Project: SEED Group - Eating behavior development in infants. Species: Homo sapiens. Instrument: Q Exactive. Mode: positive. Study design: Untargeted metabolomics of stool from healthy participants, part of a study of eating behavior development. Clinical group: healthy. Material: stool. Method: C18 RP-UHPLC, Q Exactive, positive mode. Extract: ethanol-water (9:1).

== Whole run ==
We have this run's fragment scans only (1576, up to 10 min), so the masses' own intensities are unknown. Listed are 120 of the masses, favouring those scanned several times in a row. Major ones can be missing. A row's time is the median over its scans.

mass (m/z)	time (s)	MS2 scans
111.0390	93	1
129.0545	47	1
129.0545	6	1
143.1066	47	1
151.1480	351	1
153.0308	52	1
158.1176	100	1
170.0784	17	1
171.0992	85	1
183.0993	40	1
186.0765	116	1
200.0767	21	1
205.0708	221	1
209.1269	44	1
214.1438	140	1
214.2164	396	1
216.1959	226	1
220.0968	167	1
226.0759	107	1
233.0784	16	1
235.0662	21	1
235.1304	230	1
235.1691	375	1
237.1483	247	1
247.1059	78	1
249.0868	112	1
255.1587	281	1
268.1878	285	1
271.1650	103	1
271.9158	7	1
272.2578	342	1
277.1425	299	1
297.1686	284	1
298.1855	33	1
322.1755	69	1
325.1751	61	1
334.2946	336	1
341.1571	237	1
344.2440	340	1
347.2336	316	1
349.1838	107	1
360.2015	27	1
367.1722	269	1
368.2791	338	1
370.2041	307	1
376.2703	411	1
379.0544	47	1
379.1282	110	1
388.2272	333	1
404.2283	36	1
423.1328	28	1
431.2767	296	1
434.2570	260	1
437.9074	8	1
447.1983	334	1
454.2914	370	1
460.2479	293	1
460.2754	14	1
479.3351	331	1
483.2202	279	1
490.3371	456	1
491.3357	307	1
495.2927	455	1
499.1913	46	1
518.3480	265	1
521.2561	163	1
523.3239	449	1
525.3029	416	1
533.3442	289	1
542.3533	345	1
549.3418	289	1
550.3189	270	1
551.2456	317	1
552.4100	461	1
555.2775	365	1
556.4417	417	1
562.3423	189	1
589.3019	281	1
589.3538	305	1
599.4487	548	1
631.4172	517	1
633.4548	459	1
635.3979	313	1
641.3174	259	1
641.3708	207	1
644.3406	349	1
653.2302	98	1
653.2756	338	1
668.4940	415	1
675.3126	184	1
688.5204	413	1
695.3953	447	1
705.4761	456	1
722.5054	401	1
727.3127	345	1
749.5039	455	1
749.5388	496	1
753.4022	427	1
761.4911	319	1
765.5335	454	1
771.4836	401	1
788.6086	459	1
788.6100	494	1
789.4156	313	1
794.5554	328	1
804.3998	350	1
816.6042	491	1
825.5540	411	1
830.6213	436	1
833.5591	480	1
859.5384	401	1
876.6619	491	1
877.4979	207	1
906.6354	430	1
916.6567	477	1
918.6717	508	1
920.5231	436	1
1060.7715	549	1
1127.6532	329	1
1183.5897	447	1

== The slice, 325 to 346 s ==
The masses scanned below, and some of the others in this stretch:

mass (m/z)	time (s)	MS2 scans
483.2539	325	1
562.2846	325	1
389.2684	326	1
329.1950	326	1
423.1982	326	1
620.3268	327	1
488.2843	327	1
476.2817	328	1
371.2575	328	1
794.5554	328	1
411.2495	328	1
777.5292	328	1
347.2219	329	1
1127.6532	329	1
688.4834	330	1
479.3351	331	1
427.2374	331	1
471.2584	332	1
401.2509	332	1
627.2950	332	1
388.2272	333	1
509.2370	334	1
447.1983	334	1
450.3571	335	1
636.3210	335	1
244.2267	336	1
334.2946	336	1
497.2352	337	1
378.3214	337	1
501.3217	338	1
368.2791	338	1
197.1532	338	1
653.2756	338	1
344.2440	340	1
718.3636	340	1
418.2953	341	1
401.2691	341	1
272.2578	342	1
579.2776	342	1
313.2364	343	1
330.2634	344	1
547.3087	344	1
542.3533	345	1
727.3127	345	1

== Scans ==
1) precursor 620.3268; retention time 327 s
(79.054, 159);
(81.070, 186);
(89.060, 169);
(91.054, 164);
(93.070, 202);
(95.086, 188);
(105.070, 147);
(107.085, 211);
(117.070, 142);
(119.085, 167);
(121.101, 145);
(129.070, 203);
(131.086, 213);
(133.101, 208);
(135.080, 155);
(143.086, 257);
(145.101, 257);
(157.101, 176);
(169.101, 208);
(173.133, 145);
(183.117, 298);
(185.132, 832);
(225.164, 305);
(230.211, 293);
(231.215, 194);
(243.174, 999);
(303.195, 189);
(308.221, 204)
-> The ion is C29H50NO13+. Confidence 0.99.
Annotated peaks:
m/z 308.221 C18H30NO3+
m/z 303.195 C19H27O3+
m/z 243.174 C17H23O+
m/z 230.211 C13H28NO2+
m/z 225.164 C17H21+
m/z 185.132 C14H17+
m/z 183.117 C14H15+
m/z 173.133 C13H17+
m/z 169.101 C13H13+
m/z 157.101 C12H13+
m/z 145.101 C11H13+
m/z 143.086 C11H11+
m/z 135.080 C9H11O+
m/z 131.086 C10H11+
m/z 129.070 C10H9+
m/z 121.101 C9H13+
m/z 119.085 C9H11+
m/z 117.070 C9H9+
m/z 107.085 C8H11+
m/z 105.070 C8H9+
m/z 95.086 C7H11+
m/z 93.070 C7H9+
m/z 91.054 C7H7+
m/z 89.060 C4H9O2+
m/z 81.070 C6H9+
m/z 79.054 C6H7+

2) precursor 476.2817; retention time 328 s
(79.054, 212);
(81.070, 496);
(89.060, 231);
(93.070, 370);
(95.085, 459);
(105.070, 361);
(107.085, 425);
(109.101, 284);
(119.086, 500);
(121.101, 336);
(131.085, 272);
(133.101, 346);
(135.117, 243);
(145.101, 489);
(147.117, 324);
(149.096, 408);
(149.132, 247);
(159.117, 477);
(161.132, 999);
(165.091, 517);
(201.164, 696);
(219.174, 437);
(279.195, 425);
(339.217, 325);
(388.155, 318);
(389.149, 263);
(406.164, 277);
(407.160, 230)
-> Low-mass fragments fit 161.132 C12H17+, 159.117 C12H15+, 149.132 C11H17+, 149.096 C10H13O+, 147.117 C11H15+, 145.101 C11H13+, 135.117 C10H15+, 131.085 C10H11+, 121.101 C9H13+, 119.086 C9H11+, 109.101 C8H13+, 107.085 C8H11+, 105.070 C8H9+, 95.085 C7H11+, 93.070 C7H9+, 89.060 C4H9O2+, 81.070 C6H9+, 79.054 C6H7+. Often a marker: 89.060 (polyethylene glycol unit); isomers are possible.

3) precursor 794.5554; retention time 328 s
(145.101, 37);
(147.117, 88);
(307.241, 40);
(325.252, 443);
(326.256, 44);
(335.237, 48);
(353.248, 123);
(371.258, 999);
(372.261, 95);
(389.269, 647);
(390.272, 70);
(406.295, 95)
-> C48H76NO8+; most likely C24H36O4 as [2M+NH4]+. No structure assigned. Confidence 0.90. Class: Steroids and steroid derivatives. This ion alone may not settle the call.
Annotated peaks:
m/z 406.295 C24H40NO4+
m/z 389.269 C24H37O4+
m/z 371.258 C24H35O3+
m/z 353.248 C24H33O2+
m/z 335.237 C24H31O+
m/z 325.252 C23H33O+
m/z 147.117 C11H15+

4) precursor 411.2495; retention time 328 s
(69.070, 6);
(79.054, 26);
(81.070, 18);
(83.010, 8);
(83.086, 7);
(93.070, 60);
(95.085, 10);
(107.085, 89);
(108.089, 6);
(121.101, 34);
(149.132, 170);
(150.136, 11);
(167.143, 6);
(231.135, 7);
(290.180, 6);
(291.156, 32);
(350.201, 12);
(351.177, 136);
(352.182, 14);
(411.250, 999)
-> Ion formula probably C24H36NaO4+. Confidence 0.51.
Annotated peaks:
m/z 411.250 precursor
m/z 291.156 C15H24NaO4+
m/z 149.132 C11H17+
m/z 121.101 C9H13+
m/z 107.085 C8H11+
m/z 95.085 C7H11+
m/z 93.070 C7H9+
m/z 83.086 C6H11+
m/z 83.010 C2H4NaO2+
m/z 81.070 C6H9+
m/z 79.054 C6H7+

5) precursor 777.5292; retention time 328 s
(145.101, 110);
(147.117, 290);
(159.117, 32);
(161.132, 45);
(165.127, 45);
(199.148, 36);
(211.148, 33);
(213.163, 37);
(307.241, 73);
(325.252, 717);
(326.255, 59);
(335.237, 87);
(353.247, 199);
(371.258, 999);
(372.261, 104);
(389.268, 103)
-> Comes out with scan 3, and the two masses fit one molecule, C24H36O4, as [2M+NH4]+ there and [2M+H]+ here. The ion is then C48H73O8+.
Annotated peaks:
m/z 389.268 C24H37O4+
m/z 371.258 C24H35O3+
m/z 353.247 C24H33O2+
m/z 335.237 C24H31O+
m/z 325.252 C23H33O+
m/z 307.241 C23H31+
m/z 165.127 C11H17O+
m/z 161.132 C12H17+
m/z 147.117 C11H15+
m/z 145.101 C11H13+

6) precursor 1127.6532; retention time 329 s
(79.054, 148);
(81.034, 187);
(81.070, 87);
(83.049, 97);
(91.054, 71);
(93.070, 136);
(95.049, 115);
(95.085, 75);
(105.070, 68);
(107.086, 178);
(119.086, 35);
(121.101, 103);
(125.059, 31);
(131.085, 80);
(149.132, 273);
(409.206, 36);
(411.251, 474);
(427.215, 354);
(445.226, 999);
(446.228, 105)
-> Low-mass fragments fit 149.132 C11H17+, 131.085 C10H11+, 121.101 C9H13+, 107.086 C8H11+, 105.070 C8H9+, 95.085 C7H11+, 93.070 C7H9+, 91.054 C7H7+, 83.049 C5H7O+, 81.070 C6H9+, 81.034 C5H5O+, 79.054 C6H7+.

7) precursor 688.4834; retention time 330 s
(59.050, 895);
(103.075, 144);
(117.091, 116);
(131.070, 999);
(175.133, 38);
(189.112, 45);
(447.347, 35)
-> C33H70NO13+; most likely C33H66O13 as [M+NH4]+. No structure assigned. Confidence 0.96. Class: Organooxygen compounds.
Candidates for C33H66O13 [M+NH4]+, with the chance of each:
CC(O)COC(C)COC(C)COC(C)COC(C)COC(C)COC(C)COC(C)COC(C)COC(C)COC(C)C(=O)O (in silico), p=10%
CC(O)COC(C)COC(C)COC(C)COC(C)COC(C)COC(C)COC(C)COC(C)COC(C)COCCC(=O)O, p=8%
none of these, p=82%
Annotated peaks:
m/z 189.112 C9H17O4+
m/z 131.070 C6H11O3+
m/z 117.091 C6H13O2+
m/z 103.075 C5H11O2+
m/z 59.050 C3H7O+

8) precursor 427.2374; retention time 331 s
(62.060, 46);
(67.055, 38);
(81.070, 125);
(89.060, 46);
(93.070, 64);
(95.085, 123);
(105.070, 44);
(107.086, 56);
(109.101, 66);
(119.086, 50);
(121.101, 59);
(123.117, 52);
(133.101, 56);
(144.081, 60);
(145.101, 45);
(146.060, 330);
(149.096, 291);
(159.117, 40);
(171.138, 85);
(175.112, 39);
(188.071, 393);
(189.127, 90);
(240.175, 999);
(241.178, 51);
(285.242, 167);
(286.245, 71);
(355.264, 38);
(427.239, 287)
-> Formula candidates: C28H31N2O2+ 0.39; C20H35N4O4S+ 0.19. Low-mass fragments fit 149.096 C10H13O+, 144.081 C10H10N+, 123.117 C9H15+, 121.101 C9H13+, 109.101 C8H13+, 107.086 C8H11+, 95.085 C7H11+, 93.070 C7H9+, 81.070 C6H9+.

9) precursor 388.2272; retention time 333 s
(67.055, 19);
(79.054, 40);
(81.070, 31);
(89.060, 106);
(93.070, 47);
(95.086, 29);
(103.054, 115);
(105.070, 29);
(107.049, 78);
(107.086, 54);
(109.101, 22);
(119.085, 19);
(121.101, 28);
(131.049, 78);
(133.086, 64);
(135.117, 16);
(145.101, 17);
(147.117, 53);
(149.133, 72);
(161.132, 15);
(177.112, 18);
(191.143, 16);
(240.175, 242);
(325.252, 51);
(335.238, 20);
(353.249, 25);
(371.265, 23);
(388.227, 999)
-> Low-mass fragments fit 161.132 C12H17+, 149.133 C11H17+, 147.117 C11H15+, 145.101 C11H13+, 135.117 C10H15+, 121.101 C9H13+, 119.085 C9H11+, 109.101 C8H13+, 107.086 C8H11+, 105.070 C8H9+, 103.054 C8H7+, 95.086 C7H11+, 93.070 C7H9+, 89.060 C4H9O2+, 81.070 C6H9+, 79.054 C6H7+, 67.055 C5H7+. Often a marker: 89.060 (polyethylene glycol unit); isomers are possible.

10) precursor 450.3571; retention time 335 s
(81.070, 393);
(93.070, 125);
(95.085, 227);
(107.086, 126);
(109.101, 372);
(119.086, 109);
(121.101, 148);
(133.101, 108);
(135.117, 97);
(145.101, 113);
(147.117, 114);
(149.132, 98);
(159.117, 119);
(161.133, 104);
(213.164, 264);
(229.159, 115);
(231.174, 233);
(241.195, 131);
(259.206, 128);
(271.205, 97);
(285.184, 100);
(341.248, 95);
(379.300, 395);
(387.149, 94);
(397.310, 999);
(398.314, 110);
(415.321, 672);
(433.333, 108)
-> Level 3: related to the [M+NH4]+ ion of trihydroxycholestanoic acid, CC(CCCC(C)C1CCC2C3C(O)CC4CC(O)CCC4(C)C3CC(O)C12C)C(=O)O, with -H2O (-18.0106 Da). That gives C27H48NO4+. Treat the relationship as a lead only.
Annotated peaks:
m/z 433.333 C27H45O4+ (loss of NH3)
m/z 415.321 C27H43O3+ (loss of H2O + NH3)
m/z 397.310 C27H41O2+ (loss of 2 H2O + NH3)
m/z 379.300 C27H39O+
m/z 241.195 C18H25+
m/z 213.164 C16H21+
m/z 161.133 C12H17+
m/z 159.117 C12H15+
m/z 147.117 C11H15+
m/z 145.101 C11H13+
m/z 135.117 C10H15+
m/z 121.101 C9H13+
m/z 119.086 C9H11+
m/z 109.101 C8H13+
m/z 107.086 C8H11+
m/z 95.085 C7H11+
m/z 93.070 C7H9+
m/z 81.070 C6H9+

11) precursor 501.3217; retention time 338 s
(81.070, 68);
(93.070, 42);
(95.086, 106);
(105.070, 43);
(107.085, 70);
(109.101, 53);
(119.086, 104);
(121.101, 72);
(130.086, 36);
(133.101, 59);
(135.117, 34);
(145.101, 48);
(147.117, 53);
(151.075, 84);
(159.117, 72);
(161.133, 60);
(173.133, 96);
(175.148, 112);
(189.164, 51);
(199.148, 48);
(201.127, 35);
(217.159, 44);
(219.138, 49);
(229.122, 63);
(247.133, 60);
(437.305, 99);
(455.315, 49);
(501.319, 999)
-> C30H45O6+; most likely C30H44O6 as [M+H]+. No structure assigned. Confidence 0.98. Class: Prenol lipids.
Annotated peaks:
m/z 501.319 precursor
m/z 455.315 C29H43O4+ (loss of CH2O2)
m/z 437.305 C29H41O3+ (loss of CH2O2 + H2O)
m/z 247.133 C15H19O3+
m/z 229.122 C15H17O2+
m/z 219.138 C14H19O2+
m/z 217.159 C15H21O+
m/z 201.127 C14H17O+
m/z 199.148 C15H19+
m/z 189.164 C14H21+
m/z 175.148 C13H19+
m/z 173.133 C13H17+
m/z 161.133 C12H17+
m/z 159.117 C12H15+
m/z 151.075 C9H11O2+
m/z 147.117 C11H15+
m/z 145.101 C11H13+
m/z 135.117 C10H15+
m/z 121.101 C9H13+
m/z 119.086 C9H11+
m/z 109.101 C8H13+
m/z 107.085 C8H11+
m/z 105.070 C8H9+
m/z 95.086 C7H11+
m/z 93.070 C7H9+
m/z 81.070 C6H9+

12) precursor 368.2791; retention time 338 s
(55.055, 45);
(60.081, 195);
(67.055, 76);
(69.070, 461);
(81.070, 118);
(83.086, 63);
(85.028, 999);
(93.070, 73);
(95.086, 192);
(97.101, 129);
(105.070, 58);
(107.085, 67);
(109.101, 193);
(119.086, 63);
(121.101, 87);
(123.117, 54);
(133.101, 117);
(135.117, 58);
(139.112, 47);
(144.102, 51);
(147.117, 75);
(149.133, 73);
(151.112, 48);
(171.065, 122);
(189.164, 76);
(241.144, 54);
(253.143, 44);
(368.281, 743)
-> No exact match. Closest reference: CAR 18:2 ([M+H]+ 424.3421), shifted by -56.0626 (-C4H8). Formula C21H37NO4, [M+H]+. The link is tentative.
Annotated peaks:
m/z 368.281 precursor
m/z 189.164 C14H21+
m/z 147.117 C11H15+
m/z 144.102 C7H14NO2+
m/z 123.117 C9H15+
m/z 121.101 C9H13+
m/z 109.101 C8H13+
m/z 105.070 C8H9+
m/z 97.101 C7H13+
m/z 95.086 C7H11+
m/z 85.028 C4H5O2+
m/z 83.086 C6H11+
m/z 81.070 C6H9+
m/z 69.070 C5H9+
m/z 67.055 C5H7+
m/z 60.081 C3H10N+
m/z 55.055 C4H7+

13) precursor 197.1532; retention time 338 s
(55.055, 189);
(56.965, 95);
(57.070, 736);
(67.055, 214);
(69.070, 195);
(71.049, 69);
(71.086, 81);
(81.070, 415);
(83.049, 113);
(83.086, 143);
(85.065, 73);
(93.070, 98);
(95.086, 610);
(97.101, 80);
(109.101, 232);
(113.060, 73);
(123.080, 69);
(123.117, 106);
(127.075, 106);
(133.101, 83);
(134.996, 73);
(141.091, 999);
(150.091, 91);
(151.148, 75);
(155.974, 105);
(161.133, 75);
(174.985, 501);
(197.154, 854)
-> The ion is C12H21O2+. Confidence 1.00.
Annotated peaks:
m/z 197.154 precursor
m/z 161.133 C12H17+ (loss of 2 H2O)
m/z 151.148 C11H19+ (loss of CH2O2)
m/z 141.091 C8H13O2+ (loss of C4H8)
m/z 127.075 C7H11O2+ (loss of C5H10)
m/z 123.117 C9H15+ (loss of C3H6O2)
m/z 123.080 C8H11O+ (loss of C4H10O)
m/z 113.060 C6H9O2+ (loss of C6H12)
m/z 109.101 C8H13+ (loss of C4H8O2)
m/z 97.101 C7H13+
m/z 95.086 C7H11+
m/z 93.070 C7H9+
m/z 85.065 C5H9O+
m/z 83.086 C6H11+
m/z 83.049 C5H7O+
m/z 81.070 C6H9+
m/z 71.086 C5H11+
m/z 71.049 C4H7O+
m/z 69.070 C5H9+
m/z 67.055 C5H7+
m/z 57.070 C4H9+
m/z 55.055 C4H7+

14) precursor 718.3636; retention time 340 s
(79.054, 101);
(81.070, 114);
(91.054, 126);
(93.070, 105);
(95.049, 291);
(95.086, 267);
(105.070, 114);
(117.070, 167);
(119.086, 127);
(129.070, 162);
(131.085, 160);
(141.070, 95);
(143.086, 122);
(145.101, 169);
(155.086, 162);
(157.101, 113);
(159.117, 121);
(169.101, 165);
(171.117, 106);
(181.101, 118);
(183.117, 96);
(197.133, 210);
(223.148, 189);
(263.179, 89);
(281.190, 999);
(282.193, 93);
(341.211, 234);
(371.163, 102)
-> C34H56NO15+; most likely C34H52O15 as [M+NH4]+. No structure assigned. Confidence 0.96.
Annotated peaks:
m/z 371.163 C25H23O3+
m/z 341.211 C22H29O3+
m/z 281.190 C20H25O+
m/z 263.179 C20H23+
m/z 223.148 C17H19+
m/z 197.133 C15H17+
m/z 183.117 C14H15+
m/z 181.101 C14H13+
m/z 171.117 C13H15+
m/z 169.101 C13H13+
m/z 159.117 C12H15+
m/z 157.101 C12H13+
m/z 155.086 C12H11+
m/z 145.101 C11H13+
m/z 143.086 C11H11+
m/z 141.070 C11H9+
m/z 131.085 C10H11+
m/z 129.070 C10H9+
m/z 119.086 C9H11+
m/z 117.070 C9H9+
m/z 105.070 C8H9+
m/z 95.086 C7H11+
m/z 95.049 C6H7O+
m/z 93.070 C7H9+
m/z 91.054 C7H7+
m/z 81.070 C6H9+
m/z 79.054 C6H7+

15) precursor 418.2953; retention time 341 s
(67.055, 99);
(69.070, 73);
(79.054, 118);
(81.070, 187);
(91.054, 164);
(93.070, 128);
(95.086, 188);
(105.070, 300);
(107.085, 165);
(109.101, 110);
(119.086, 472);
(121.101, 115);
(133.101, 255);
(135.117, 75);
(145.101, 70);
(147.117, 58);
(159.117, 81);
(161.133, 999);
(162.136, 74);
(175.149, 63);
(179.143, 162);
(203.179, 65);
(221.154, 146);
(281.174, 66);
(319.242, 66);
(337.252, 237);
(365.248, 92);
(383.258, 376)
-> The ion is C25H40NO4+. Confidence 0.98.
Annotated peaks:
m/z 383.258 C25H35O3+ (loss of H2O + NH3)
m/z 365.248 C25H33O2+ (loss of 2 H2O + NH3)
m/z 337.252 C24H33O+
m/z 319.242 C24H31+
m/z 281.174 C16H25O4+
m/z 221.154 C14H21O2+
m/z 203.179 C15H23+
m/z 179.143 C12H19O+
m/z 175.149 C13H19+
m/z 161.133 C12H17+
m/z 159.117 C12H15+
m/z 147.117 C11H15+
m/z 145.101 C11H13+
m/z 135.117 C10H15+
m/z 121.101 C9H13+
m/z 119.086 C9H11+
m/z 109.101 C8H13+
m/z 107.085 C8H11+
m/z 105.070 C8H9+
m/z 95.086 C7H11+
m/z 93.070 C7H9+
m/z 91.054 C7H7+
m/z 81.070 C6H9+
m/z 79.054 C6H7+
m/z 69.070 C5H9+
m/z 67.055 C5H7+

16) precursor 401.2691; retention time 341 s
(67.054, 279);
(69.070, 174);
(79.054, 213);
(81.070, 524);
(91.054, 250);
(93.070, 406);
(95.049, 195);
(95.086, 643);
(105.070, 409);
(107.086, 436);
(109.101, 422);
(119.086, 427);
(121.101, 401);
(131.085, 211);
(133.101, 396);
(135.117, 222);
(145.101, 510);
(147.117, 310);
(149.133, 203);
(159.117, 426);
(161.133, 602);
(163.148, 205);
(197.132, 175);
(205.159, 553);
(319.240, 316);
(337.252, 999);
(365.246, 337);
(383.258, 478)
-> The ion is C25H37O4+. Confidence 1.00. Class: Steroids and steroid derivatives.
Annotated peaks:
m/z 383.258 C25H35O3+ (loss of H2O)
m/z 365.246 C25H33O2+ (loss of 2 H2O)
m/z 337.252 C24H33O+ (loss of CH2O2 + H2O)
m/z 205.159 C14H21O+
m/z 197.132 C15H17+
m/z 163.148 C12H19+
m/z 161.133 C12H17+
m/z 159.117 C12H15+
m/z 149.133 C11H17+
m/z 147.117 C11H15+
m/z 145.101 C11H13+
m/z 135.117 C10H15+
m/z 131.085 C10H11+
m/z 121.101 C9H13+
m/z 119.086 C9H11+
m/z 109.101 C8H13+
m/z 107.086 C8H11+
m/z 105.070 C8H9+
m/z 95.086 C7H11+
m/z 95.049 C6H7O+
m/z 93.070 C7H9+
m/z 91.054 C7H7+
m/z 81.070 C6H9+
m/z 79.054 C6H7+
m/z 69.070 C5H9+
m/z 67.054 C5H7+

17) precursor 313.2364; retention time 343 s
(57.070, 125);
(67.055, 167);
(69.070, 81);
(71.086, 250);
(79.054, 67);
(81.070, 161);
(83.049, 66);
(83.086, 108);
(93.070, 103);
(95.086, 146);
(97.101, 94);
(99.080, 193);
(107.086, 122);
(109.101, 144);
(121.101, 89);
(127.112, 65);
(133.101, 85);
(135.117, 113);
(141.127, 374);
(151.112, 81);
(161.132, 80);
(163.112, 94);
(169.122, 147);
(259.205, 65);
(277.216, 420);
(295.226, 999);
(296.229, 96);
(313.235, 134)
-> Level 3: related to the [M+H-H2O]+ ion of 8-hydroxy-8-(3-octyloxiran-2-yl)octanoic acid, CCCCCCCCC1OC1C(O)CCCCCCC(=O)O, with +O (+15.9949 Da). That gives C18H33O4+. The scaffold is a hypothesis.
Annotated peaks:
m/z 313.235 precursor
m/z 295.226 C18H31O3+ (loss of H2O)
m/z 277.216 C18H29O2+ (loss of 2 H2O)
m/z 259.205 C18H27O+ (loss of 3 H2O)
m/z 163.112 C11H15O+
m/z 161.132 C12H17+
m/z 151.112 C10H15O+
m/z 141.127 C9H17O+
m/z 135.117 C10H15+
m/z 121.101 C9H13+
m/z 109.101 C8H13+
m/z 107.086 C8H11+
m/z 99.080 C6H11O+
m/z 97.101 C7H13+
m/z 95.086 C7H11+
m/z 93.070 C7H9+
m/z 83.086 C6H11+
m/z 83.049 C5H7O+
m/z 81.070 C6H9+
m/z 79.054 C6H7+
m/z 71.086 C5H11+
m/z 69.070 C5H9+
m/z 67.055 C5H7+
m/z 57.070 C4H9+

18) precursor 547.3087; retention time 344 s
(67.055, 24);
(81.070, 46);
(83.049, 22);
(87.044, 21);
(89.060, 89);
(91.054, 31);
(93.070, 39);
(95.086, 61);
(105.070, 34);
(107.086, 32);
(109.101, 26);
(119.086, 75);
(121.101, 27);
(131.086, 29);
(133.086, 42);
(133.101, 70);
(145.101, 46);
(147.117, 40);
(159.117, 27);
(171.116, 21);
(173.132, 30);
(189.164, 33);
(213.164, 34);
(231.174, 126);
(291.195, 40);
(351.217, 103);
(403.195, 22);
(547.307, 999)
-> C25H48NaO11+; most likely C25H48O11 as [M+Na]+. No structure assigned. This ion alone may not settle the call. Confidence 0.90.
Annotated peaks:
m/z 547.307 precursor
m/z 403.195 C17H32NaO9+
m/z 291.195 C18H27O3+
m/z 231.174 C16H23O+
m/z 213.164 C16H21+
m/z 189.164 C14H21+
m/z 173.132 C13H17+
m/z 171.116 C13H15+
m/z 159.117 C12H15+
m/z 147.117 C11H15+
m/z 145.101 C11H13+
m/z 131.086 C10H11+
m/z 121.101 C9H13+
m/z 119.086 C9H11+
m/z 109.101 C8H13+
m/z 107.086 C8H11+
m/z 105.070 C8H9+
m/z 95.086 C7H11+
m/z 93.070 C7H9+
m/z 91.054 C7H7+
m/z 89.060 C4H9O2+
m/z 87.044 C4H7O2+
m/z 83.049 C5H7O+
m/z 81.070 C6H9+
m/z 67.055 C5H7+

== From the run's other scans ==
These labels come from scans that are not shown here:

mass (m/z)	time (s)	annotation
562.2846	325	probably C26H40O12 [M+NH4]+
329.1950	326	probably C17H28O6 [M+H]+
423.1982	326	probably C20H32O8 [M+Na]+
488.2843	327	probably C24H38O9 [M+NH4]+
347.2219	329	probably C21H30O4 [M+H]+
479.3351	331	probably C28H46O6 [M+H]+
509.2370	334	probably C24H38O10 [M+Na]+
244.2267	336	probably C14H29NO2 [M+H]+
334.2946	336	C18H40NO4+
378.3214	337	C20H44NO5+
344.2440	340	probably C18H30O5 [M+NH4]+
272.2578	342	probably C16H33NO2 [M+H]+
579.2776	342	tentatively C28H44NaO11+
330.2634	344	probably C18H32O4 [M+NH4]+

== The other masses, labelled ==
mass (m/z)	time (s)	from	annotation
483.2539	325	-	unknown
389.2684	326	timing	probably [M+H]+ of the molecule that gives 794.5554 (C24H36O4)
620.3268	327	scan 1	C29H50NO13+
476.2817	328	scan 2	unknown
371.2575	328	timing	probably [M+H-H2O]+ of the molecule that gives 794.5554 (C24H36O4)
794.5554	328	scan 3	probably C24H36O4 [2M+NH4]+
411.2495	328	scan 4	tentatively C24H36NaO4+
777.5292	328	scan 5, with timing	probably [2M+H]+ of the molecule that gives 794.5554 (C24H36O4)
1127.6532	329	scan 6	unknown
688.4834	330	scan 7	probably C33H66O13 [M+NH4]+
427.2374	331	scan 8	unknown
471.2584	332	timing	probably [M+H]+ of the molecule that gives 488.2843 (C24H38O9)
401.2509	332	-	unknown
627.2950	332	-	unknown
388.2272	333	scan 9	unknown
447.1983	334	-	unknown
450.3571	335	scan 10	C27H48NO4+
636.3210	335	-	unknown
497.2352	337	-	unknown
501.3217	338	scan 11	probably C30H44O6 [M+H]+
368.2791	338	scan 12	probably C21H37NO4 [M+H]+
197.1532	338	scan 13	C12H21O2+
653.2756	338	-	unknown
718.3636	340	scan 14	probably C34H52O15 [M+NH4]+
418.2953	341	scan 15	C25H40NO4+
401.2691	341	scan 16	C25H37O4+
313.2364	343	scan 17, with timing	probably [M+H]+ of the molecule that gives 330.2634 (C18H32O4)
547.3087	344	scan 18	probably C25H48O11 [M+Na]+
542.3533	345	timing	probably [M+NH4]+ of the molecule that gives 547.3087 (C25H48O11)
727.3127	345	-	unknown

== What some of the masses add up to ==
- At 327 s, 2 masses probably come from one molecule, C24H38O9: 488.2843 [M+NH4]+ and 471.2584 [M+H]+.
- At 328 s, 4 masses probably come from one molecule, C24H36O4: 794.5554 [2M+NH4]+, 389.2684 [M+H]+, 371.2575 [M+H-H2O]+ and 777.5292 [2M+H]+.
- At 344 s, 2 masses probably come from one molecule, C18H32O4: 330.2634 [M+NH4]+ and 313.2364 [M+H]+.
- At 344 s, 2 masses probably come from one molecule, C25H48O11: 547.3087 [M+Na]+ and 542.3533 [M+NH4]+.